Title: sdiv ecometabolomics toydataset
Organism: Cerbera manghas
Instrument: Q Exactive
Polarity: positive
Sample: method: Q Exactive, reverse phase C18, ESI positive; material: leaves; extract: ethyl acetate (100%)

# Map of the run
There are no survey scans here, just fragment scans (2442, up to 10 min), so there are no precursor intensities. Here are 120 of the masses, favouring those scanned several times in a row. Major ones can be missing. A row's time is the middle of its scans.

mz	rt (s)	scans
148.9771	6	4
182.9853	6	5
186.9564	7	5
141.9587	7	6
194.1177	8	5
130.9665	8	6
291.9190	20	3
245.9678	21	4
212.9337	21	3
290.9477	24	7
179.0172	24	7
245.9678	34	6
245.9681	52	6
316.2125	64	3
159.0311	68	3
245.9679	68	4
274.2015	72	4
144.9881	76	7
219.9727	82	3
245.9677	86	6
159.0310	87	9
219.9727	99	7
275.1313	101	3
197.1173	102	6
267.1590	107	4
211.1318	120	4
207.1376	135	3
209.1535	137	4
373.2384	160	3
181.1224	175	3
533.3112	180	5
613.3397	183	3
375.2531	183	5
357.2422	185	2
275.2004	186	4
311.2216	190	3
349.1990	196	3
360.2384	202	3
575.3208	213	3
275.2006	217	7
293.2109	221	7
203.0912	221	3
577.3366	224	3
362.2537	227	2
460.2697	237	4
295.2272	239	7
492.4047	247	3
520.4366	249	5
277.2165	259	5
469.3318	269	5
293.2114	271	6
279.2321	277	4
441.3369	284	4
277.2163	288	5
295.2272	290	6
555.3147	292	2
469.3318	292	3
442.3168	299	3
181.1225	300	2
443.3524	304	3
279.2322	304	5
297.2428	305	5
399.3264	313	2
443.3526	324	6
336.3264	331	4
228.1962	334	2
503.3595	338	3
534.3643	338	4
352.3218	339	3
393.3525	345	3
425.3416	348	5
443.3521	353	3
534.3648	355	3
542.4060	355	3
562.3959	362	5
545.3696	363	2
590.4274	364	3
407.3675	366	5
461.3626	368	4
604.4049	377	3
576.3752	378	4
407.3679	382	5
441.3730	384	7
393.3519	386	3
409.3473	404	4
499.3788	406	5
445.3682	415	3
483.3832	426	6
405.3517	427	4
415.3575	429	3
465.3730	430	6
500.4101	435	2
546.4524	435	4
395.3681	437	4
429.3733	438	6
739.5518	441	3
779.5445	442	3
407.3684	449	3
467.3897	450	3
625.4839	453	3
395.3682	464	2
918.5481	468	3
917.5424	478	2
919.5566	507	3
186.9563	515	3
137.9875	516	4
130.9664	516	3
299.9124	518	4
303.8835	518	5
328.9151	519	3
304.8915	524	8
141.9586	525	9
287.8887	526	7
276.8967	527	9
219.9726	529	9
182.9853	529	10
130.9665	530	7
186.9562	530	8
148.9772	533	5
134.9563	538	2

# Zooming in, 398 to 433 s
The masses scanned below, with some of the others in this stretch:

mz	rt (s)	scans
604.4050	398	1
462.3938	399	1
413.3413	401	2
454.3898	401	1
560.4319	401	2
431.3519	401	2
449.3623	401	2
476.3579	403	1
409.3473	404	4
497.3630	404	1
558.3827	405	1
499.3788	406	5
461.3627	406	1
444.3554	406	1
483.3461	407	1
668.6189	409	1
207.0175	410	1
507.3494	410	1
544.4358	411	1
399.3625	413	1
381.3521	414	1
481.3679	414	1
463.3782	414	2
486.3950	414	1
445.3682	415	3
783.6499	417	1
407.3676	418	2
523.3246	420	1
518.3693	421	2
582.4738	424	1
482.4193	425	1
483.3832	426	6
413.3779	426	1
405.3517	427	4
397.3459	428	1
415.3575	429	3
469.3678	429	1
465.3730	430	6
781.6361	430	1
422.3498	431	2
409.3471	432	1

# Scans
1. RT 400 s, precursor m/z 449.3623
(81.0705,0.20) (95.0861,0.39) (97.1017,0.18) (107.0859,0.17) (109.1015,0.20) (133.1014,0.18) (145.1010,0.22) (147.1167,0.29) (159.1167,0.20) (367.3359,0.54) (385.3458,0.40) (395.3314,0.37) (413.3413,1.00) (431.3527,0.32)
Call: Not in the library, but it fragments like cholestan-6-oxo-3,5-diol (LMST01010126) (CC(C)CCCC(C)C1CCC2C3CC(=O)C4(O)CC(O)CCC4(C)C3CCC12C) offset by +30.0106 = +CH2O. Likely C28H48O4, observed as [M+H]+. Treat the relationship as a lead only.
Peak formulas, by exact mass:
m/z 431.3527 C28H47O3+ loss of H2O
m/z 413.3413 C28H45O2+ loss of 2 H2O
m/z 395.3314 C28H43O+ loss of 3 H2O
m/z 385.3458 C27H45O+ loss of CH2O2 + H2O
m/z 159.1167 C12H15+
m/z 145.1010 C11H13+
m/z 109.1015 C8H13+
m/z 107.0859 C8H11+
m/z 97.1017 C7H13+
m/z 95.0861 C7H11+
m/z 81.0705 C6H9+

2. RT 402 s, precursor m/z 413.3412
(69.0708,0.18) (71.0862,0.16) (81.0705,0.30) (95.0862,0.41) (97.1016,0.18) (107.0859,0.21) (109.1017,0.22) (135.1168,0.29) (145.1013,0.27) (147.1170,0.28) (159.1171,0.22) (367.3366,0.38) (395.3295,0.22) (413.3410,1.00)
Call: Comes out with scan 1, and together they fit one molecule, C28H48O4, as [M+H]+ there and [M+H-2H2O]+ here. The ion is then C28H45O2+.
Peak formulas, by exact mass:
m/z 413.3410 C28H45O2+ precursor
m/z 395.3295 C28H43O+ loss of H2O
m/z 367.3366 C27H43+ loss of CH2O2
m/z 159.1171 C12H15+
m/z 145.1013 C11H13+
m/z 109.1017 C8H13+
m/z 107.0859 C8H11+
m/z 97.1016 C7H13+
m/z 95.0862 C7H11+
m/z 81.0705 C6H9+
m/z 71.0862 C5H11+
m/z 69.0708 C5H9+

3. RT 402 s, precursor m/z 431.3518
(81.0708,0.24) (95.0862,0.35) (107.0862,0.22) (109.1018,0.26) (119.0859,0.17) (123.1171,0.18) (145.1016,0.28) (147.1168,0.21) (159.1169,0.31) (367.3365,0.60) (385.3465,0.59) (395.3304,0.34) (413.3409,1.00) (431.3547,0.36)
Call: Comes out with scan 1, and the two masses fit one molecule, C28H48O4, as [M+H]+ there and [M+H-H2O]+ here. The ion is then C28H47O3+.
Peak formulas, by exact mass:
m/z 431.3547 C28H47O3+ precursor
m/z 413.3409 C28H45O2+ loss of H2O
m/z 395.3304 C28H43O+ loss of 2 H2O
m/z 385.3465 C27H45O+ loss of CH2O2
m/z 367.3365 C27H43+ loss of CH2O2 + H2O
m/z 159.1169 C12H15+
m/z 145.1016 C11H13+
m/z 123.1171 C9H15+
m/z 119.0859 C9H11+
m/z 109.1018 C8H13+
m/z 107.0862 C8H11+
m/z 95.0862 C7H11+
m/z 81.0708 C6H9+

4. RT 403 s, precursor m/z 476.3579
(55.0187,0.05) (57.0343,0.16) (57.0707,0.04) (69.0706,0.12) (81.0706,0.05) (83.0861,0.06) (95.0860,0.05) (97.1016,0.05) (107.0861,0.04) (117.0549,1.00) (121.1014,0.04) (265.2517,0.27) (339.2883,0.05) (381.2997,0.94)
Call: Likely formula C25H46O7 ([M+NH4]+, ion C25H50NO7+). (p = 0.96).
Peak formulas, by exact mass:
m/z 381.2997 C23H41O4+
m/z 339.2883 C21H39O3+
m/z 265.2517 C18H33O+
m/z 117.0549 C5H9O3+
m/z 97.1016 C7H13+
m/z 95.0860 C7H11+
m/z 83.0861 C6H11+
m/z 81.0706 C6H9+
m/z 69.0706 C5H9+
m/z 57.0707 C4H9+
m/z 57.0343 C3H5O+
m/z 55.0187 C3H3O+
Candidates for C25H46O7 [M+NH4]+, with the chance of each:
CCCCCCCCCCCCCCCC(CC(=O)OC(CO)COC(C)=O)OC(C)=O (0.09)
something else (0.91)

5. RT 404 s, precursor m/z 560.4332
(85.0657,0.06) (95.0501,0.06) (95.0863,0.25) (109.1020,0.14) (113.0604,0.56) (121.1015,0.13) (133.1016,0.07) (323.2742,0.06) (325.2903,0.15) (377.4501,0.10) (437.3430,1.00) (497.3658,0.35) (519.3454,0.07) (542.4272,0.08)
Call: Best ion formula, uncertain: C34H58NO5+. (p = 0.70).
Peak formulas, by exact mass:
m/z 497.3658 C32H49O4+
m/z 325.2903 C24H37+
m/z 323.2742 C24H35+
m/z 113.0604 C6H9O2+
m/z 109.1020 C8H13+
m/z 95.0863 C7H11+
m/z 95.0501 C6H7O+
m/z 85.0657 C5H9O+

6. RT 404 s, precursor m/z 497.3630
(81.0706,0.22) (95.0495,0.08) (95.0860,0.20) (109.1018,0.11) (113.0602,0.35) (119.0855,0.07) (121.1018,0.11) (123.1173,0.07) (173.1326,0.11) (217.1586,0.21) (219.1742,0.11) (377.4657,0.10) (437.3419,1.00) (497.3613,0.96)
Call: Ion formula C32H49O4+; adduct and structure open. (p = 1.00).
Peak formulas, by exact mass:
m/z 497.3613 C32H49O4+ precursor
m/z 437.3419 C30H45O2+ loss of C2H4O2
m/z 219.1742 C15H23O+
m/z 217.1586 C15H21O+
m/z 173.1326 C13H17+
m/z 123.1173 C9H15+
m/z 119.0855 C9H11+
m/z 113.0602 C6H9O2+
m/z 109.1018 C8H13+
m/z 95.0860 C7H11+
m/z 95.0495 C6H7O+
m/z 81.0706 C6H9+

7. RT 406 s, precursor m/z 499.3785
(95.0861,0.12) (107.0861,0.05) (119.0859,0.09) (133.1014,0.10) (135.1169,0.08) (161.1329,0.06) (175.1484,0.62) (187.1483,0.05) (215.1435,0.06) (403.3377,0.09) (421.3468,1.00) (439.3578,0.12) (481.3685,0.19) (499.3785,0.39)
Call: Ion formula C32H51O4+; adduct and structure open. (p = 1.00).
Peak formulas, by exact mass:
m/z 499.3785 C32H51O4+ precursor
m/z 481.3685 C32H49O3+ loss of H2O
m/z 439.3578 C30H47O2+ loss of C2H4O2
m/z 421.3468 C30H45O+ loss of C2H6O3
m/z 403.3377 C30H43+
m/z 215.1435 C15H19O+
m/z 187.1483 C14H19+
m/z 175.1484 C13H19+
m/z 161.1329 C12H17+
m/z 119.0859 C9H11+
m/z 107.0861 C8H11+
m/z 95.0861 C7H11+

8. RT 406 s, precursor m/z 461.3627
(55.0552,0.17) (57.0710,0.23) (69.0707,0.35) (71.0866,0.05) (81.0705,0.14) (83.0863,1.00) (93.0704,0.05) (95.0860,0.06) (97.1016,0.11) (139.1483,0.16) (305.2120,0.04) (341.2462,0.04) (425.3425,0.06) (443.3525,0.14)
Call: Ion formula C29H49O4+; adduct and structure open. (p = 1.00).
Peak formulas, by exact mass:
m/z 443.3525 C29H47O3+ loss of H2O
m/z 425.3425 C29H45O2+ loss of 2 H2O
m/z 139.1483 C10H19+
m/z 97.1016 C7H13+
m/z 95.0860 C7H11+
m/z 93.0704 C7H9+
m/z 83.0863 C6H11+
m/z 81.0705 C6H9+
m/z 71.0866 C5H11+
m/z 69.0707 C5H9+
m/z 57.0710 C4H9+
m/z 55.0552 C4H7+

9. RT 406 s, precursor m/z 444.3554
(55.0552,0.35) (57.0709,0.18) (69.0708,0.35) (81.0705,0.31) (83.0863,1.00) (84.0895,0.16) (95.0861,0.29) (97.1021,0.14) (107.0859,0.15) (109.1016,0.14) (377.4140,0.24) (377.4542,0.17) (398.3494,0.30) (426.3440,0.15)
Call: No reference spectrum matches. Formula: undetermined. Mass differences fit H2O to 426.3440, CH2O2 to 398.3494. Low-mass fragments fit 109.1016 C8H13+, 107.0859 C8H11+, 97.1021 C7H13+, 95.0861 C7H11+, 83.0863 C6H11+, 81.0705 C6H9+, 69.0708 C5H9+, 57.0709 C4H9+, 55.0552 C4H7+.

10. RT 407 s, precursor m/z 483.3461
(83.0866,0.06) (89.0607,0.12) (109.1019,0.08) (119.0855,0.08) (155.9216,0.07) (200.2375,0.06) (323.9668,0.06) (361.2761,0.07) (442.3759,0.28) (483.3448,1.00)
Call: Ion formula C29H48NaO4+; adduct and structure open. This ion alone may not settle the call.

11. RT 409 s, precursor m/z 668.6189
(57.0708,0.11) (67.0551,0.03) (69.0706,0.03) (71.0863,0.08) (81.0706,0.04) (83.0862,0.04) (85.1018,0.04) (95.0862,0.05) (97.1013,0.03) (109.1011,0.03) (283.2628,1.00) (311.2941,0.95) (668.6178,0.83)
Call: Best ion formula, uncertain: C41H82NO5+.
Peak formulas, by exact mass:
m/z 668.6178 C41H82NO5+ precursor
m/z 311.2941 C20H39O2+
m/z 283.2628 C18H35O2+
m/z 95.0862 C7H11+
m/z 85.1018 C6H13+
m/z 81.0706 C6H9+
m/z 71.0863 C5H11+
m/z 57.0708 C4H9+

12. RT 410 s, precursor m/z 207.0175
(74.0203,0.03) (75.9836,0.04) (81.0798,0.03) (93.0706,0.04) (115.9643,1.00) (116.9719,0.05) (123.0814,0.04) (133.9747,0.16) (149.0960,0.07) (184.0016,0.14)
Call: Likely inorganic or metal-containing ion. (p = 0.80)

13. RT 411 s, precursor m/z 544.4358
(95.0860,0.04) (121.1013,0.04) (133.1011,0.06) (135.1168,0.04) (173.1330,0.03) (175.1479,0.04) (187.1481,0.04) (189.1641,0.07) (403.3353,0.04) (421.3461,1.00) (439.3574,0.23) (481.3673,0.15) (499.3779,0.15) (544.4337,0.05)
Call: Ion formula C34H58NO4+; adduct and structure open. Much of the strong signal is not assigned to this ion.

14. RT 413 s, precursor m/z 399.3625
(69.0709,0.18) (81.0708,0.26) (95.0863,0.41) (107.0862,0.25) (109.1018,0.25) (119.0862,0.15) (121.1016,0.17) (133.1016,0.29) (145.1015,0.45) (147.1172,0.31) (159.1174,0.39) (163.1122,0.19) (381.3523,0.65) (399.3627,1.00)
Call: Level 3: related to the [M+H-H2O]+ ion of 7alpha-Hydroxycholesterol, CC(C)CCCC(C)C1CCC2C3C(O)C=C4CC(O)CCC4(C)C3CCC12C, with +CH2 (+14.0157 Da). Ion formula C28H47O+. Likely change: one more CH2 (methylated form or homolog). The formula is firmer than the structure.
Peak formulas, by exact mass:
m/z 399.3627 C28H47O+ precursor
m/z 381.3523 C28H45+ loss of H2O
m/z 159.1174 C12H15+
m/z 145.1015 C11H13+
m/z 119.0862 C9H11+
m/z 109.1018 C8H13+
m/z 107.0862 C8H11+
m/z 95.0863 C7H11+
m/z 81.0708 C6H9+
m/z 69.0709 C5H9+

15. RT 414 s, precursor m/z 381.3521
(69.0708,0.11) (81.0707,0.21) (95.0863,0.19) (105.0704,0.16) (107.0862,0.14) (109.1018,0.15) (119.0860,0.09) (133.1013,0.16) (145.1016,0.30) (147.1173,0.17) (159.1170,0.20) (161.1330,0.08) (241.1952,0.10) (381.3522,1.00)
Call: Likely formula C28H48O2 ([M+H-2H2O]+, ion C28H45+). (p = 0.83). Likely class: Steroids and steroid derivatives.
Peak formulas, by exact mass:
m/z 381.3522 C28H45+ precursor
m/z 241.1952 C18H25+
m/z 161.1330 C12H17+
m/z 159.1170 C12H15+
m/z 145.1016 C11H13+
m/z 119.0860 C9H11+
m/z 109.1018 C8H13+
m/z 107.0862 C8H11+
m/z 105.0704 C8H9+
m/z 95.0863 C7H11+
m/z 81.0707 C6H9+
m/z 69.0708 C5H9+

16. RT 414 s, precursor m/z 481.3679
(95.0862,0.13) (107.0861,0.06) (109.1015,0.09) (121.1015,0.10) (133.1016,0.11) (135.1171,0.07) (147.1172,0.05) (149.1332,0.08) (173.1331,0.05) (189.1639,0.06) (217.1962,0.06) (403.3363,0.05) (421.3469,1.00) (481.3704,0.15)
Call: Ion formula C32H49O3+; adduct and structure open. (p = 0.99). Likely class: Prenol lipids.
Peak formulas, by exact mass:
m/z 481.3704 C32H49O3+ precursor
m/z 421.3469 C30H45O+ loss of C2H4O2
m/z 403.3363 C30H43+ loss of C2H6O3
m/z 217.1962 C16H25+
m/z 189.1639 C14H21+
m/z 173.1331 C13H17+
m/z 149.1332 C11H17+
m/z 109.1015 C8H13+
m/z 107.0861 C8H11+
m/z 95.0862 C7H11+

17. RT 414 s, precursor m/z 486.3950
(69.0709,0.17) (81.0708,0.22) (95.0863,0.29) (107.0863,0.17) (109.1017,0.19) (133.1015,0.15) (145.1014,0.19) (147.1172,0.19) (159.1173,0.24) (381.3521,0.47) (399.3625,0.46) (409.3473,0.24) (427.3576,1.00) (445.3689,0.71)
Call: Best ion formula, uncertain: C31H52NO3+. (p = 0.56).
Peak formulas, by exact mass:
m/z 445.3689 C29H49O3+ loss of C2H3N
m/z 427.3576 C29H47O2+ loss of C2H5NO
m/z 409.3473 C29H45O+ loss of C2H7NO2
m/z 399.3625 C28H47O+ loss of C3H5NO2
m/z 381.3521 C28H45+
m/z 159.1173 C12H15+
m/z 145.1014 C11H13+
m/z 109.1017 C8H13+
m/z 107.0863 C8H11+
m/z 95.0863 C7H11+
m/z 81.0708 C6H9+
m/z 69.0709 C5H9+

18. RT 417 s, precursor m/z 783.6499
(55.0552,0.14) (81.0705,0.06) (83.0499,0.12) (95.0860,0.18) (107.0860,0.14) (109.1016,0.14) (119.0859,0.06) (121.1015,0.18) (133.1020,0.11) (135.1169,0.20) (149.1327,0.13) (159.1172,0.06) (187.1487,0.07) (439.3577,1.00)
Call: Best ion formula, uncertain: C50H87O6+. (p = 0.78).
Peak formulas, by exact mass:
m/z 439.3577 C30H47O2+
m/z 187.1487 C14H19+
m/z 159.1172 C12H15+
m/z 149.1327 C11H17+
m/z 119.0859 C9H11+
m/z 109.1016 C8H13+
m/z 107.0860 C8H11+
m/z 95.0860 C7H11+
m/z 83.0499 C5H7O+
m/z 81.0705 C6H9+
m/z 55.0552 C4H7+

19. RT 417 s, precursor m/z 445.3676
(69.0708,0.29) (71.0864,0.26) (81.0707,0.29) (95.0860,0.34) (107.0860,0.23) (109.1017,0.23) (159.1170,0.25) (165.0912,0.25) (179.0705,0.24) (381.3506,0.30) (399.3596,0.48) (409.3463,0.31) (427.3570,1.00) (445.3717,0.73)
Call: Ion formula C29H49O3+; adduct and structure open. (p = 1.00).
Peak formulas, by exact mass:
m/z 445.3717 C29H49O3+ precursor
m/z 427.3570 C29H47O2+ loss of H2O
m/z 409.3463 C29H45O+ loss of 2 H2O
m/z 381.3506 C28H45+ loss of CH2O2 + H2O
m/z 179.0705 C10H11O3+
m/z 165.0912 C10H13O2+
m/z 159.1170 C12H15+
m/z 109.1017 C8H13+
m/z 107.0860 C8H11+
m/z 95.0860 C7H11+
m/z 81.0707 C6H9+
m/z 71.0864 C5H11+
m/z 69.0708 C5H9+

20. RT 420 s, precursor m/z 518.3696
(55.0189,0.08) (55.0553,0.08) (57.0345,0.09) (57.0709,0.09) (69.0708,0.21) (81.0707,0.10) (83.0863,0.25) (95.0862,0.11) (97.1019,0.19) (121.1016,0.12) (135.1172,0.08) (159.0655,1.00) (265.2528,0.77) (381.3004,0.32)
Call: Likely formula C27H48O8 ([M+NH4]+, ion C27H52NO8+). (p = 0.93).
Peak formulas, by exact mass:
m/z 381.3004 C23H41O4+
m/z 265.2528 C18H33O+
m/z 159.0655 C7H11O4+
m/z 97.1019 C7H13+
m/z 95.0862 C7H11+
m/z 83.0863 C6H11+
m/z 81.0707 C6H9+
m/z 69.0708 C5H9+
m/z 57.0709 C4H9+
m/z 57.0345 C3H5O+
m/z 55.0553 C4H7+
m/z 55.0189 C3H3O+
Candidates for C27H48O8 [M+NH4]+, with the chance of each:
2,3-diacetyloxypropyl 12-acetyloxyoctadecanoate, CCCCCCC(CCCCCCCCCCC(=O)OCC(COC(C)=O)OC(C)=O)OC(C)=O (0.45)
1,3-diacetyloxypropan-2-yl 12-acetyloxyoctadecanoate, CCCCCCC(CCCCCCCCCCC(=O)OC(COC(C)=O)COC(C)=O)OC(C)=O (0.07)
CCCCCCCC(CCCCCCCCCC(=O)OCC(COC(C)=O)OC(C)=O)OC(C)=O (0.06)
2,3-diacetyloxypropyl 9-acetyloxyoctadecanoate, CCCCCCCCCC(CCCCCCCC(=O)OCC(COC(C)=O)OC(C)=O)OC(C)=O (0.04)
1,3-diacetyloxypropan-2-yl 10-acetyloxyoctadecanoate, CCCCCCCCC(CCCCCCCCC(=O)OC(COC(C)=O)COC(C)=O)OC(C)=O (0.03)
something else (0.35)

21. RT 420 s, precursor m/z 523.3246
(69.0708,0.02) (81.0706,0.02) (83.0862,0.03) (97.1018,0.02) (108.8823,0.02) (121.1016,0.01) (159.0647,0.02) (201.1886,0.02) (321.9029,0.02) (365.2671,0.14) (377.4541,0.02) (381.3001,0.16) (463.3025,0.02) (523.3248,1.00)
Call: Appears at about the same time as scan 20, and together they fit one molecule, C27H48O8, as [M+NH4]+ there and [M+Na]+ here. That would make the ion C27H48NaO8+.
Peak formulas, by exact mass:
m/z 523.3248 C27H48NaO8+ precursor
m/z 463.3025 C25H44NaO6+ loss of C2H4O2
m/z 365.2671 C20H38NaO4+
m/z 159.0647 C7H11O4+
m/z 97.1018 C7H13+
m/z 83.0862 C6H11+
m/z 81.0706 C6H9+
m/z 69.0708 C5H9+

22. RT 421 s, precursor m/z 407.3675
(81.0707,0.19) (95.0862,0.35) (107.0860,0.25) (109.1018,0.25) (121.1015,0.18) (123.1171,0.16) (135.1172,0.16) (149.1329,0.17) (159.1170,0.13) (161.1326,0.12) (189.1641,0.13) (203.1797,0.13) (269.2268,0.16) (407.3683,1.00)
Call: Ion formula C30H47+; adduct and structure open. (p = 0.97).
Peak formulas, by exact mass:
m/z 407.3683 C30H47+ precursor
m/z 269.2268 C20H29+
m/z 203.1797 C15H23+
m/z 189.1641 C14H21+
m/z 161.1326 C12H17+
m/z 159.1170 C12H15+
m/z 149.1329 C11H17+
m/z 123.1171 C9H15+
m/z 109.1018 C8H13+
m/z 107.0860 C8H11+
m/z 95.0862 C7H11+
m/z 81.0707 C6H9+

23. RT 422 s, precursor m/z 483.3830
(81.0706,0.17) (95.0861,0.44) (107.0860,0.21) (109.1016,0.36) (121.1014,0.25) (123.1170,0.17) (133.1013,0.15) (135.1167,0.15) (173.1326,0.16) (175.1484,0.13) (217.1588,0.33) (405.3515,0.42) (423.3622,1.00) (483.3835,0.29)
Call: Likely formula C32H50O3 ([M+H]+, ion C32H51O3+). (p = 0.76). Likely class: Prenol lipids.
Peak formulas, by exact mass:
m/z 483.3835 C32H51O3+ precursor
m/z 423.3622 C30H47O+ loss of C2H4O2
m/z 405.3515 C30H45+ loss of C2H6O3
m/z 217.1588 C15H21O+
m/z 175.1484 C13H19+
m/z 173.1326 C13H17+
m/z 123.1170 C9H15+
m/z 109.1016 C8H13+
m/z 107.0860 C8H11+
m/z 95.0861 C7H11+
m/z 81.0706 C6H9+

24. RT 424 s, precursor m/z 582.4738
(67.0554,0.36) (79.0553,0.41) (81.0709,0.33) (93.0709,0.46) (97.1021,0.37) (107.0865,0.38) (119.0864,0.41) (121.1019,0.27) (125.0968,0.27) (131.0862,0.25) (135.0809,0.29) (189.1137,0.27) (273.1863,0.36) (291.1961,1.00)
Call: Likely formula C34H60O6 ([M+NH4]+, ion C34H64NO6+). (p = 0.77).
Peak formulas, by exact mass:
m/z 291.1961 C18H27O3+
m/z 273.1863 C18H25O2+
m/z 189.1137 C9H17O4+
m/z 135.0809 C9H11O+
m/z 131.0862 C10H11+
m/z 125.0968 C8H13O+
m/z 119.0864 C9H11+
m/z 107.0865 C8H11+
m/z 97.1021 C7H13+
m/z 93.0709 C7H9+
m/z 81.0709 C6H9+
m/z 79.0553 C6H7+
m/z 67.0554 C5H7+

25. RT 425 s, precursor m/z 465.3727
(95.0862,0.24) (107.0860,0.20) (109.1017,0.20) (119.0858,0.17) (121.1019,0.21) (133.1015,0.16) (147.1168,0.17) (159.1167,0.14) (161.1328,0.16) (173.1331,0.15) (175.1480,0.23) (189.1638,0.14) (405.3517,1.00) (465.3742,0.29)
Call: Appears at about the same time as scan 23, and the two masses fit one molecule, C32H50O3, as [M+H]+ there and [M+H-H2O]+ here. The ion is then C32H49O2+.
Peak formulas, by exact mass:
m/z 465.3742 C32H49O2+ precursor
m/z 405.3517 C30H45+ loss of C2H4O2
m/z 189.1638 C14H21+
m/z 175.1480 C13H19+
m/z 173.1331 C13H17+
m/z 161.1328 C12H17+
m/z 159.1167 C12H15+
m/z 119.0858 C9H11+
m/z 109.1017 C8H13+
m/z 107.0860 C8H11+
m/z 95.0862 C7H11+

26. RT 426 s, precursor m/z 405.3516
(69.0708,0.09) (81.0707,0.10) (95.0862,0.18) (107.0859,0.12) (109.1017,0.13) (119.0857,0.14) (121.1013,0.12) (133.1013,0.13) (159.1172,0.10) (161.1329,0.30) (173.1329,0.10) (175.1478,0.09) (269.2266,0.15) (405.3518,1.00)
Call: Ion formula C30H45+; adduct and structure open. A better scan would help confirm this. (p = 0.96).
Peak formulas, by exact mass:
m/z 405.3518 C30H45+ precursor
m/z 269.2266 C20H29+
m/z 175.1478 C13H19+
m/z 173.1329 C13H17+
m/z 161.1329 C12H17+
m/z 159.1172 C12H15+
m/z 119.0857 C9H11+
m/z 109.1017 C8H13+
m/z 107.0859 C8H11+
m/z 95.0862 C7H11+
m/z 81.0707 C6H9+
m/z 69.0708 C5H9+
Candidates for C30H48O2 [M+H-2H2O]+, with the chance of each:
Ganodermadiol, CC(=CCCC(C)C1CCC2(C)C3=CCC4C(C)(CCC(O)C4(C)C)C3=CCC12C)CO (0.10)
something else (0.90)

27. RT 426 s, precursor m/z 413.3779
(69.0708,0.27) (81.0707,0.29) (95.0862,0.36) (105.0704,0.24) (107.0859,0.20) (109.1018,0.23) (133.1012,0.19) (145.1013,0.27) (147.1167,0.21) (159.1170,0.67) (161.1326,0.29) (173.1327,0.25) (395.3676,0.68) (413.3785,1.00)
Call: Ion formula C29H49O+; adduct and structure open. (p = 1.00). Likely class: Steroids and steroid derivatives.
Peak formulas, by exact mass:
m/z 413.3785 C29H49O+ precursor
m/z 395.3676 C29H47+ loss of H2O
m/z 173.1327 C13H17+
m/z 161.1326 C12H17+
m/z 159.1170 C12H15+
m/z 145.1013 C11H13+
m/z 109.1018 C8H13+
m/z 107.0859 C8H11+
m/z 105.0704 C8H9+
m/z 95.0862 C7H11+
m/z 81.0707 C6H9+
m/z 69.0708 C5H9+

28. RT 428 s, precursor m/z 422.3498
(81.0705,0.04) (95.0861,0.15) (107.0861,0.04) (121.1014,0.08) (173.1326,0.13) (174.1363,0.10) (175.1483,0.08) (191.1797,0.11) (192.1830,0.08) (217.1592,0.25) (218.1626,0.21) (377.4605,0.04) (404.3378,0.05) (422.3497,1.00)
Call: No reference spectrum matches. Formula: undetermined. Low-mass fragments fit 173.1326 C13H17+, 107.0861 C8H11+, 95.0861 C7H11+, 81.0705 C6H9+.

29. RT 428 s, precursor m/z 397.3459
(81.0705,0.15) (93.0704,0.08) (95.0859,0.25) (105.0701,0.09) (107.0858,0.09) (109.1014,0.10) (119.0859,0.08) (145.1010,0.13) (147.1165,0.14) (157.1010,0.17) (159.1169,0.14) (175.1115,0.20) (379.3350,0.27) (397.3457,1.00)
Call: Ion formula C28H45O+; adduct and structure open. (p = 1.00). Likely class: Steroids and steroid derivatives.
Peak formulas, by exact mass:
m/z 397.3457 C28H45O+ precursor
m/z 379.3350 C28H43+ loss of H2O
m/z 175.1115 C12H15O+
m/z 159.1169 C12H15+
m/z 157.1010 C12H13+
m/z 145.1010 C11H13+
m/z 119.0859 C9H11+
m/z 109.1014 C8H13+
m/z 107.0858 C8H11+
m/z 105.0701 C8H9+
m/z 95.0859 C7H11+
m/z 93.0704 C7H9+
m/z 81.0705 C6H9+

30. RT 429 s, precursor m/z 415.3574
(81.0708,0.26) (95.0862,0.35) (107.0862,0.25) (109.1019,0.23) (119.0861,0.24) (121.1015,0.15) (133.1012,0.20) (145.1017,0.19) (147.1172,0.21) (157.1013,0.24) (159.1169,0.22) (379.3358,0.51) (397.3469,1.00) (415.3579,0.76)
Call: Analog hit: cholestan-6-oxo-3,5-diol (LMST01010126) | CC(C)CCCC(C)C1CCC2C3CC(=O)C4(O)CC(O)CCC4(C)C3CCC12C | [M+H-H2O]+ | delta +14.0157 | +CH2. That gives C28H47O2+. Most simply one more CH2 (methylated form or homolog), position undetermined. The scaffold is a hypothesis.
Peak formulas, by exact mass:
m/z 415.3579 C28H47O2+ precursor
m/z 397.3469 C28H45O+ loss of H2O
m/z 379.3358 C28H43+ loss of 2 H2O
m/z 159.1169 C12H15+
m/z 157.1013 C12H13+
m/z 145.1017 C11H13+
m/z 119.0861 C9H11+
m/z 109.1019 C8H13+
m/z 107.0862 C8H11+
m/z 95.0862 C7H11+
m/z 81.0708 C6H9+

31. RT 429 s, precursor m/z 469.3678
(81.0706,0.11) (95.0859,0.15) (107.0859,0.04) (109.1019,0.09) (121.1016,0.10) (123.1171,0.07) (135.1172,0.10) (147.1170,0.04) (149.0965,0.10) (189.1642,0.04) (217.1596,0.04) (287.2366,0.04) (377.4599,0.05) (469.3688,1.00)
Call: Likely formula C31H48O3 ([M+H]+, ion C31H49O3+). (p = 0.95). Likely class: Prenol lipids.
Peak formulas, by exact mass:
m/z 469.3688 C31H49O3+ precursor
m/z 287.2366 C20H31O+
m/z 217.1596 C15H21O+
m/z 189.1642 C14H21+
m/z 149.0965 C10H13O+
m/z 123.1171 C9H15+
m/z 109.1019 C8H13+
m/z 107.0859 C8H11+
m/z 95.0859 C7H11+
m/z 81.0706 C6H9+

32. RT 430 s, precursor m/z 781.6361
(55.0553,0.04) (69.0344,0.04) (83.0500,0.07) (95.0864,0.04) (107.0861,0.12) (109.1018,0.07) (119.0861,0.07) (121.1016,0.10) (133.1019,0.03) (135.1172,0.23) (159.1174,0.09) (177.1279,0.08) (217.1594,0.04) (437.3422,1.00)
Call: Best ion formula, uncertain: C50H85O6+. (p = 0.52).
Peak formulas, by exact mass:
m/z 437.3422 C30H45O2+
m/z 217.1594 C15H21O+
m/z 177.1279 C12H17O+
m/z 159.1174 C12H15+
m/z 119.0861 C9H11+
m/z 109.1018 C8H13+
m/z 107.0861 C8H11+
m/z 95.0864 C7H11+
m/z 83.0500 C5H7O+

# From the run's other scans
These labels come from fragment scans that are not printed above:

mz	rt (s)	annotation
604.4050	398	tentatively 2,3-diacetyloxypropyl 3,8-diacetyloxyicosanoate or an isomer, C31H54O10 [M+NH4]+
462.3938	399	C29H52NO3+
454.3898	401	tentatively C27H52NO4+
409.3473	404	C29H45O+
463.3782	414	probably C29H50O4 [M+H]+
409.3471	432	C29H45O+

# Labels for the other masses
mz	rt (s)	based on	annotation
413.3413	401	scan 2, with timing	probably [M+H-2H2O]+ of the molecule that gives 449.3623 (C28H48O4)
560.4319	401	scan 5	tentatively C34H58NO5+
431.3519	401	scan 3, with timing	probably [M+H-H2O]+ of the molecule that gives 449.3623 (C28H48O4)
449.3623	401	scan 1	probably C28H48O4 [M+H]+
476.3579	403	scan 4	probably C25H46O7 [M+NH4]+
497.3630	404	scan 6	C32H49O4+
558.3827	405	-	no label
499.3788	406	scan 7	C32H51O4+
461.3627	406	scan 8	C29H49O4+
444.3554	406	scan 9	no label
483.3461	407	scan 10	probably C29H48NaO4+
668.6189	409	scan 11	tentatively C41H82NO5+
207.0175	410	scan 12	probably an inorganic or metal-containing ion
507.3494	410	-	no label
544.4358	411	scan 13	probably C34H58NO4+ (the spectrum may be mixed)
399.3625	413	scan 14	C28H47O+
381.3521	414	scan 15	probably C28H48O2 [M+H-2H2O]+
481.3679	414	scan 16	C32H49O3+
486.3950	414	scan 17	tentatively C31H52NO3+
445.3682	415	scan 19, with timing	probably [M+H-H2O]+ of the molecule that gives 463.3782 (C29H50O4)
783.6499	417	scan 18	tentatively C50H87O6+
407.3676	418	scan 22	C30H47+
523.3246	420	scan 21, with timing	probably [M+Na]+ of the molecule that gives 518.3693 (C27H48O8)
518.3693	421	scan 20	probably C27H48O8 [M+NH4]+
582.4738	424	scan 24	probably C34H60O6 [M+NH4]+
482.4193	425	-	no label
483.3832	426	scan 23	probably C32H50O3 [M+H]+
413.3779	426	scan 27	C29H49O+
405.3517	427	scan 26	probably C30H45+
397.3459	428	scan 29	C28H45O+
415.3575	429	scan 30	C28H47O2+
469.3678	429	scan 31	probably C31H48O3 [M+H]+
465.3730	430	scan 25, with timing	probably [M+H-H2O]+ of the molecule that gives 483.3832 (C32H50O3)
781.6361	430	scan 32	tentatively C50H85O6+
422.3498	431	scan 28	no label

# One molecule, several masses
- At 401 s, 3 masses probably come from one molecule, C28H48O4: 449.3623 [M+H]+, 431.3519 [M+H-H2O]+ and 413.3413 [M+H-2H2O]+.
- At 414 s, 2 masses probably come from one molecule, C29H50O4: 463.3782 [M+H]+ and 445.3682 [M+H-H2O]+.
- At 421 s, 2 masses probably come from one molecule, C27H48O8: 518.3693 [M+NH4]+ and 523.3246 [M+Na]+.
- At 426 s, 2 masses probably come from one molecule, C32H50O3: 483.3832 [M+H]+ and 465.3730 [M+H-H2O]+.